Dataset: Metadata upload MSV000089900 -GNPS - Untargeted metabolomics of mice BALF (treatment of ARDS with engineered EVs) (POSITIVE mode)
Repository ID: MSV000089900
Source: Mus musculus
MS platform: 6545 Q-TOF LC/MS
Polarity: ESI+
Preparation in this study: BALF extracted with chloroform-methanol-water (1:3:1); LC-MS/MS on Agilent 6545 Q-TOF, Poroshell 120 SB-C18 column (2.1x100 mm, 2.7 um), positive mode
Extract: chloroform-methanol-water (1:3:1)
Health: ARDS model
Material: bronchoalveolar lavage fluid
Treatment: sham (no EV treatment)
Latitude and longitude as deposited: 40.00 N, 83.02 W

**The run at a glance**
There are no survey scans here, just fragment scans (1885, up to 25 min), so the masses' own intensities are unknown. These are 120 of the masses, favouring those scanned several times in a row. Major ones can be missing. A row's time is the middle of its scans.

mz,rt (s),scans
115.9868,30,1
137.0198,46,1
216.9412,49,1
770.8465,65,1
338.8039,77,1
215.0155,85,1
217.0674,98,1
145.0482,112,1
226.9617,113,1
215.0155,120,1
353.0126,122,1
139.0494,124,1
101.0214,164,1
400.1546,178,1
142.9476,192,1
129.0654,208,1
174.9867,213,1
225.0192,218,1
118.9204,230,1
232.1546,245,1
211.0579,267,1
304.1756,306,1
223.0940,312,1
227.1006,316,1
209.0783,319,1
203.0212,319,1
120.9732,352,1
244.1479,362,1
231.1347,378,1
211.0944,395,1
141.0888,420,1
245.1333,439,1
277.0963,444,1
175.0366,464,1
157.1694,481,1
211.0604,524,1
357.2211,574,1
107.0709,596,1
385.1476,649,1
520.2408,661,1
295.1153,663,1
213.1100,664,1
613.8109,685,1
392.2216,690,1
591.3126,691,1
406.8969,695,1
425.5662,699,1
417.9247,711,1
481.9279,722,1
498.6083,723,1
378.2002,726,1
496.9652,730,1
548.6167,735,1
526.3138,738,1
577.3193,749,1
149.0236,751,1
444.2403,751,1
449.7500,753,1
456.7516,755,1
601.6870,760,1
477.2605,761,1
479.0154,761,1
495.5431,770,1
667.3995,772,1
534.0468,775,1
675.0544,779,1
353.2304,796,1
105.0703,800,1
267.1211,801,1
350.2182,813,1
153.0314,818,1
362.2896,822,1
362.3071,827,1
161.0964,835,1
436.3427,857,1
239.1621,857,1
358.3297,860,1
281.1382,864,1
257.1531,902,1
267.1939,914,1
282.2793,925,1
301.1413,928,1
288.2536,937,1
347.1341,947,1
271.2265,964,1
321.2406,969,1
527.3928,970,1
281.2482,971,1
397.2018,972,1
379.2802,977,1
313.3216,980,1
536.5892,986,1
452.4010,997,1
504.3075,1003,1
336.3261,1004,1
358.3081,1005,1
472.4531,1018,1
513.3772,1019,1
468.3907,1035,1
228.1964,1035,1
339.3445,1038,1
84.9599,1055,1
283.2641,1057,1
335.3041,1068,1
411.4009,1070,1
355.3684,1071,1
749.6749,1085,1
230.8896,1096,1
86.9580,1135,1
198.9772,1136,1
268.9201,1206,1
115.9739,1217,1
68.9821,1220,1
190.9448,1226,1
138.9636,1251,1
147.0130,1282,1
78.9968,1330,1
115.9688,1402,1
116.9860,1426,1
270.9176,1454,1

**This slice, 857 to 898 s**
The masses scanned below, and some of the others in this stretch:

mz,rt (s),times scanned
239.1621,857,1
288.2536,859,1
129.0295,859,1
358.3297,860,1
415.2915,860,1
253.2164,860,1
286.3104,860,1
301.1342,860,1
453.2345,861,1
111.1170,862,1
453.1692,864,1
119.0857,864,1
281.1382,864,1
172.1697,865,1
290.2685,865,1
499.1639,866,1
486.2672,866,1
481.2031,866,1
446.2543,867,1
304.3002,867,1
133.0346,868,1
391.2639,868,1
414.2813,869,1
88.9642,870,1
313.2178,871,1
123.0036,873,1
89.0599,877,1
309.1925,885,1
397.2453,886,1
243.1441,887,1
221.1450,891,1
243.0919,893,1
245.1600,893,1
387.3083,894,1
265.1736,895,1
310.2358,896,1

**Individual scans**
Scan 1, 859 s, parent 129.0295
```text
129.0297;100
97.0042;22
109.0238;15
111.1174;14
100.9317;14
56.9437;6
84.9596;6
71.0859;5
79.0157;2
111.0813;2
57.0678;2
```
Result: Reads as inorganic or metal-containing ion. A better scan would help confirm this.

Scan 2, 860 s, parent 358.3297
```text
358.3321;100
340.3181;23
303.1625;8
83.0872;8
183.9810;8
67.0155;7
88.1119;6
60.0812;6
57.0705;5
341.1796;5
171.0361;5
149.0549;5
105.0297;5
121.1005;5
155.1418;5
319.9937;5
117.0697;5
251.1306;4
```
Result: Best ion formula, uncertain: C21H44NO3+.

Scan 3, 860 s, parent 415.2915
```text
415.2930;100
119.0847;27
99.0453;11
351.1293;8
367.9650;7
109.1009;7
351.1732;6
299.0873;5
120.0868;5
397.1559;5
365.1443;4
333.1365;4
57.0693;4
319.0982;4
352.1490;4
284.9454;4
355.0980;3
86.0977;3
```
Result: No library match. No formula scored well.

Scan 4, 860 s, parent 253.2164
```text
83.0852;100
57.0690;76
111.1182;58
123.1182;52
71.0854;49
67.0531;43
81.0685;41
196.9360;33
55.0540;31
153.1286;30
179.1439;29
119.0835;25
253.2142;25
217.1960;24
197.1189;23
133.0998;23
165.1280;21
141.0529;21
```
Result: Best ion formula, uncertain: C16H29O2+.
Assigned peaks: m/z 253.2142 C16H29O2+ (precursor) | m/z 217.1960 C16H25+ (loss of 2 H2O) | m/z 179.1439 C12H19O+ (loss of C4H10O) | m/z 165.1280 C11H17O+ (loss of C5H12O) | m/z 153.1286 C10H17O+ | m/z 133.0998 C10H13+ | m/z 123.1182 C9H15+ | m/z 119.0835 C9H11+ | m/z 111.1182 C8H15+ | m/z 83.0852 C6H11+ | m/z 81.0685 C6H9+ | m/z 71.0854 C5H11+ | m/z 67.0531 C5H7+ | m/z 57.0690 C4H9+ | m/z 55.0540 C4H7+

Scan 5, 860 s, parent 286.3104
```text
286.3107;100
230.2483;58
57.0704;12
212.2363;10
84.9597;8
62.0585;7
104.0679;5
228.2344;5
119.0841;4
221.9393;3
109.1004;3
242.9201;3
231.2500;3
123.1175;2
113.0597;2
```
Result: Likely formula C18H39NO ([M+H]+, ion C18H40NO+).
Assigned peaks: m/z 286.3107 C18H40NO+ (precursor) | m/z 230.2483 C14H32NO+ (loss of C4H8) | m/z 212.2363 C14H30N+ (loss of C4H10O) | m/z 123.1175 C9H15+ | m/z 109.1004 C8H13+ | m/z 62.0585 C2H8NO+ | m/z 57.0704 C4H9+

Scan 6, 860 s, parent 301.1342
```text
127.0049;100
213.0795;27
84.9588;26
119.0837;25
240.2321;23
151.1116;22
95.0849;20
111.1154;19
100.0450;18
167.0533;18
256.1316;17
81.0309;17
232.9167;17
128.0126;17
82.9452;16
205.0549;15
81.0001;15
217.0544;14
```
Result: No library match. No formula scored well.

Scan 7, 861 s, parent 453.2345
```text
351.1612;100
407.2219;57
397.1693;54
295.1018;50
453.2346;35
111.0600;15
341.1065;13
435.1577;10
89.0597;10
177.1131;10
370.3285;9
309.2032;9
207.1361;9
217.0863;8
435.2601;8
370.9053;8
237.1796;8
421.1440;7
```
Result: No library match. Candidate ion formulas, none certain: C20H37O11+ 0.26. Losses from the precursor: C4H8 to 397.1693.

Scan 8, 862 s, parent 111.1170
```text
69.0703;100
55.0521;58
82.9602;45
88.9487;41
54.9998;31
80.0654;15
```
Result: Composition C8H15+; not identified further.

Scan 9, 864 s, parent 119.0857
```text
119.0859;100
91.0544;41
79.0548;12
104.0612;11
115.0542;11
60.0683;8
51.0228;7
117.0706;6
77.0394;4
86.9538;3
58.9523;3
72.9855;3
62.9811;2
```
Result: Composition C9H11+; not identified further.
Assigned peaks: m/z 119.0859 C9H11+ (precursor) | m/z 91.0544 C7H7+ (loss of C2H4) | m/z 79.0548 C6H7+ (loss of C3H4) | m/z 77.0394 C6H5+ (loss of C3H6) | m/z 51.0228 C4H3+ (loss of C5H8)

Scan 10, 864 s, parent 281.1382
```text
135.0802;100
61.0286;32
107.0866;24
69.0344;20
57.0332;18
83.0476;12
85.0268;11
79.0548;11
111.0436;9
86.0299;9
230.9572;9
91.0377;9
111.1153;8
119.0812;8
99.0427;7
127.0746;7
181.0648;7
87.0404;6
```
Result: Composition C15H21O5+; not identified further.
Possible structures for C15H22O6 [M+H-H2O]+ (probability): Cc1ccc(C2OC(CO)C(O)C(C(O)CO)O2)cc1C, p=18% | Cc1ccc(C2OCC(O)C(C(O)C(O)CO)O2)cc1C, p=8% | none of these, p=74%
Assigned peaks: m/z 181.0648 C13H9O+ | m/z 135.0802 C9H11O+ | m/z 127.0746 C7H11O2+ | m/z 111.1153 C8H15+ | m/z 111.0436 C6H7O2+ | m/z 107.0866 C8H11+ | m/z 99.0427 C5H7O2+ | m/z 91.0377 C3H7O3+ | m/z 85.0268 C4H5O2+ | m/z 83.0476 C5H7O+ | m/z 79.0548 C6H7+ | m/z 69.0344 C4H5O+ | m/z 61.0286 C2H5O2+ | m/z 57.0332 C3H5O+

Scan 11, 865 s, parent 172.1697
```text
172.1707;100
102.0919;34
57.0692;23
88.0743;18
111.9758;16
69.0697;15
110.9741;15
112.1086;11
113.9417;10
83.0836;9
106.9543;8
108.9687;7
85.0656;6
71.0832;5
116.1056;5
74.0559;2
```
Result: Likely formula C10H21NO ([M+H]+, ion C10H22NO+).
Possible structures for C10H21NO [M+H]+ (probability): Decanamide, CCCCCCCCCC(N)=O, p=34% | none of these, p=66%
Assigned peaks: m/z 172.1707 C10H22NO+ (precursor) | m/z 116.1056 C6H14NO+ (loss of C4H8) | m/z 102.0919 C5H12NO+ (loss of C5H10) | m/z 88.0743 C4H10NO+ (loss of C6H12) | m/z 85.0656 C5H9O+ (loss of C5H13N) | m/z 83.0836 C6H11+ (loss of C4H11NO) | m/z 69.0697 C5H9+ | m/z 57.0692 C4H9+

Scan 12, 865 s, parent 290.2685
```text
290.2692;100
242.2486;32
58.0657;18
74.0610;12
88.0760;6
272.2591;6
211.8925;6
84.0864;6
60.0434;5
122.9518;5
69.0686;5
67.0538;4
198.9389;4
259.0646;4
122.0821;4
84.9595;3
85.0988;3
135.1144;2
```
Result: Best ion formula, uncertain: C16H36NO3+.
Assigned peaks: m/z 290.2692 C16H36NO3+ (precursor) | m/z 272.2591 C16H34NO2+ (loss of H2O) | m/z 242.2486 C15H32NO+ (loss of CH4O2) | m/z 122.0821 C4H12NO3+ | m/z 88.0760 C4H10NO+ | m/z 74.0610 C3H8NO+ | m/z 69.0686 C5H9+ | m/z 67.0538 C5H7+ | m/z 60.0434 C2H6NO+ | m/z 58.0657 C3H8N+

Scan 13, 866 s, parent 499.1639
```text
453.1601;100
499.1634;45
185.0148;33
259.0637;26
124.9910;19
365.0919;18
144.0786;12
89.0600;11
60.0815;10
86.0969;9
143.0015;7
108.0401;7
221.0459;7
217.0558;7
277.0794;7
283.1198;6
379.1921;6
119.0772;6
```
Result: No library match. No formula scored well. Losses from the precursor: CH2O2 to 453.1601.

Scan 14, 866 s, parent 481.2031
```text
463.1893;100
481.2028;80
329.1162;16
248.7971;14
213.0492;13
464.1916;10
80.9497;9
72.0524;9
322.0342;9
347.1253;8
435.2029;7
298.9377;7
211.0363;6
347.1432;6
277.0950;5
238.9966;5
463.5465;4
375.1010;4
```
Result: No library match. Candidate ion formulas, none certain: C23H28F3N4O4+ 0.12. Losses from the precursor: H2O to 463.1893.

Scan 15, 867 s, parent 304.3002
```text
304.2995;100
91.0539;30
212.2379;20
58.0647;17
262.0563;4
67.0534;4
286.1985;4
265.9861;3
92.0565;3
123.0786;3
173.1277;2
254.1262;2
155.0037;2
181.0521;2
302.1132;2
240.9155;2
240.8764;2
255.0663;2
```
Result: Likely Benzododecinium, CCCCCCCCCCCC[N+](C)(C)Cc1ccccc1 or a close isomer (C21H38N, [M]+). Class: Benzene and substituted derivatives. A better scan would help confirm this.
Assigned peaks: m/z 304.2995 C21H38N+ (precursor) | m/z 212.2379 C14H30N+ (loss of C7H8) | m/z 91.0539 C7H7+ | m/z 67.0534 C5H7+ | m/z 58.0647 C3H8N+

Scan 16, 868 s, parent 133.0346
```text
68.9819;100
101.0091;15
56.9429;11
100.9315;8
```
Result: Probably not a sample metabolite as such: magnesium adduct ion, MgC3H9O4+.

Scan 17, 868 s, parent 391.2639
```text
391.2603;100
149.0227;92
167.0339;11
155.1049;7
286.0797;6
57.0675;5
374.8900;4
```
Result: Best ion formula, uncertain: C25H36NaO2+. This ion alone may not settle the call. Much of the strong signal is not assigned to this ion.

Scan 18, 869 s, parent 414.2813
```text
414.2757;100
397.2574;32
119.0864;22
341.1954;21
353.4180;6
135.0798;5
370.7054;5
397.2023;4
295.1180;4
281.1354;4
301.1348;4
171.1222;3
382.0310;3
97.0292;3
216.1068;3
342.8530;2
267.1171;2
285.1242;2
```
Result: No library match. Candidate ion formulas, none certain: C22H40NO6+ 0.50. The first would be C22H36O6 as [M+NH4]+. Under C22H40NO6+: peaks explained: 397.2574 C22H37O6+, 341.1954 C18H29O6+, 135.0798 C9H11O+, 119.0864 C9H11+, 97.0292 C5H5O2+. Losses from the precursor: NH3 to 397.2574.

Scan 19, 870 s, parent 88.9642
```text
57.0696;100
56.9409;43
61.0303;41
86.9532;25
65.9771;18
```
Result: Reads as inorganic or metal-containing ion. A better scan would help confirm this.

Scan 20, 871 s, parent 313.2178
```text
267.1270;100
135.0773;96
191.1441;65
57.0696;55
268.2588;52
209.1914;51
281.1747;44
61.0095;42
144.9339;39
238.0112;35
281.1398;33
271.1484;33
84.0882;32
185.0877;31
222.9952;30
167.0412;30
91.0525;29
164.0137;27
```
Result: Best ion formula, uncertain: C21H29O2+. A better scan would help confirm this. Much of the strong signal is not assigned to this ion.

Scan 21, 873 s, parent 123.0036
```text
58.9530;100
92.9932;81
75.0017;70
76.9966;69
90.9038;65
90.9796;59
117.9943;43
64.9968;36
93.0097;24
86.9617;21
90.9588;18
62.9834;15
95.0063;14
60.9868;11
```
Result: Reads as inorganic or metal-containing ion. A better scan would help confirm this.

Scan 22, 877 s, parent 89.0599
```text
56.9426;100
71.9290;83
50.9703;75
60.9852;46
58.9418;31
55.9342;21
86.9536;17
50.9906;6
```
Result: Best ion formula, uncertain: C4H9O2+. A better scan would help confirm this. Much of the strong signal is not assigned to this ion.

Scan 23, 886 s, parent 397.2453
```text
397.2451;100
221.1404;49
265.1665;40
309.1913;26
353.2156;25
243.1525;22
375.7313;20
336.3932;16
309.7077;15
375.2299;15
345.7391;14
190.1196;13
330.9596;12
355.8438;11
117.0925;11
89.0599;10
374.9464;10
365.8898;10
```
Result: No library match. No formula scored well.

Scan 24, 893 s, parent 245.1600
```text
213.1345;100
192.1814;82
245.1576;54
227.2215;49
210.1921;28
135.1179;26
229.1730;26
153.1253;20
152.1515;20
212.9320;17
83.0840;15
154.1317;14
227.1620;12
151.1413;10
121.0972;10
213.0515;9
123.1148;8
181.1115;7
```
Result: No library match. No formula scored well. Losses from the precursor: CH4O to 213.1345.

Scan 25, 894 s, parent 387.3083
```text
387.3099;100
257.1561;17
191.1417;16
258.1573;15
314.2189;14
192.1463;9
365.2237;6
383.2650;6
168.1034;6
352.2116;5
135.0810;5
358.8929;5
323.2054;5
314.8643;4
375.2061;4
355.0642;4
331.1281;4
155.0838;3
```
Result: Best ion formula, uncertain: C25H40NO2+. The selected precursor is its M+1 isotope peak.

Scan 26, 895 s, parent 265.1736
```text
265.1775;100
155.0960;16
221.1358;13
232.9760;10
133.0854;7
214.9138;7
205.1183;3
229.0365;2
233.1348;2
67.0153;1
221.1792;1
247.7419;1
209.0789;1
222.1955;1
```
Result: Best ion formula, uncertain: C14H26NaO3+. This ion alone may not settle the call.

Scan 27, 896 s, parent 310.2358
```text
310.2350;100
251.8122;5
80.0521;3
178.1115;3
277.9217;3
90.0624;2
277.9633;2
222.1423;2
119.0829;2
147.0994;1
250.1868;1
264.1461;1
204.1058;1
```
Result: Composition C16H33NNaO3+; not identified further. This ion alone may not settle the call.

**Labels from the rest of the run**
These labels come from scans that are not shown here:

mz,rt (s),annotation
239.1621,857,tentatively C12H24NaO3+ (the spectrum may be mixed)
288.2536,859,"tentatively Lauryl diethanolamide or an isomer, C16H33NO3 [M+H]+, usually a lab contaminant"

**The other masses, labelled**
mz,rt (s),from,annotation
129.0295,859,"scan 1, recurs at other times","probably an inorganic or metal-containing ion (perhaps background, or a peak's tail)"
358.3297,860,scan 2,tentatively C21H44NO3+
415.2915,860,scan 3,not assigned
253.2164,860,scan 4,tentatively C16H29O2+
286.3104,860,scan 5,probably C18H39NO [M+H]+
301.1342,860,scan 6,not assigned
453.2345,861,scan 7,not assigned
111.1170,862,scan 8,probably C8H15+
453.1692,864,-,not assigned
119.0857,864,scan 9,C9H11+
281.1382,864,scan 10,C15H21O5+
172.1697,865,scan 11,probably C10H21NO [M+H]+
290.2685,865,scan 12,tentatively C16H36NO3+
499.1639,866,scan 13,not assigned
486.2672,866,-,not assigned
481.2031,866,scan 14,not assigned
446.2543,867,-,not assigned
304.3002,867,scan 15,"likely Benzododecinium or an isomer, C21H38N [M]+, usually a lab contaminant"
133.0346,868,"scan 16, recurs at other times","probably a magnesium adduct ion (perhaps background, or a peak's tail)"
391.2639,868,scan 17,tentatively C25H36NaO2+ (the spectrum may be mixed)
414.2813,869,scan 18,not assigned
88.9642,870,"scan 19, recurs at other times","probably an inorganic or metal-containing ion (perhaps background, or a peak's tail)"
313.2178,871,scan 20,tentatively C21H29O2+ (the spectrum may be mixed)
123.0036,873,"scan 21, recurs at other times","probably an inorganic or metal-containing ion (perhaps background, or a peak's tail)"
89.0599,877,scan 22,tentatively C4H9O2+ (the spectrum may be mixed)
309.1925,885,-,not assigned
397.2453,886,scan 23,not assigned
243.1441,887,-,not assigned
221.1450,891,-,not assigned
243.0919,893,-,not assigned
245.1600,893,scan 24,not assigned
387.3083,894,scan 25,perhaps an isotope peak of C25H40NO2+
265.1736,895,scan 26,tentatively C14H26NaO3+
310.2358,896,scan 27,probably C16H33NNaO3+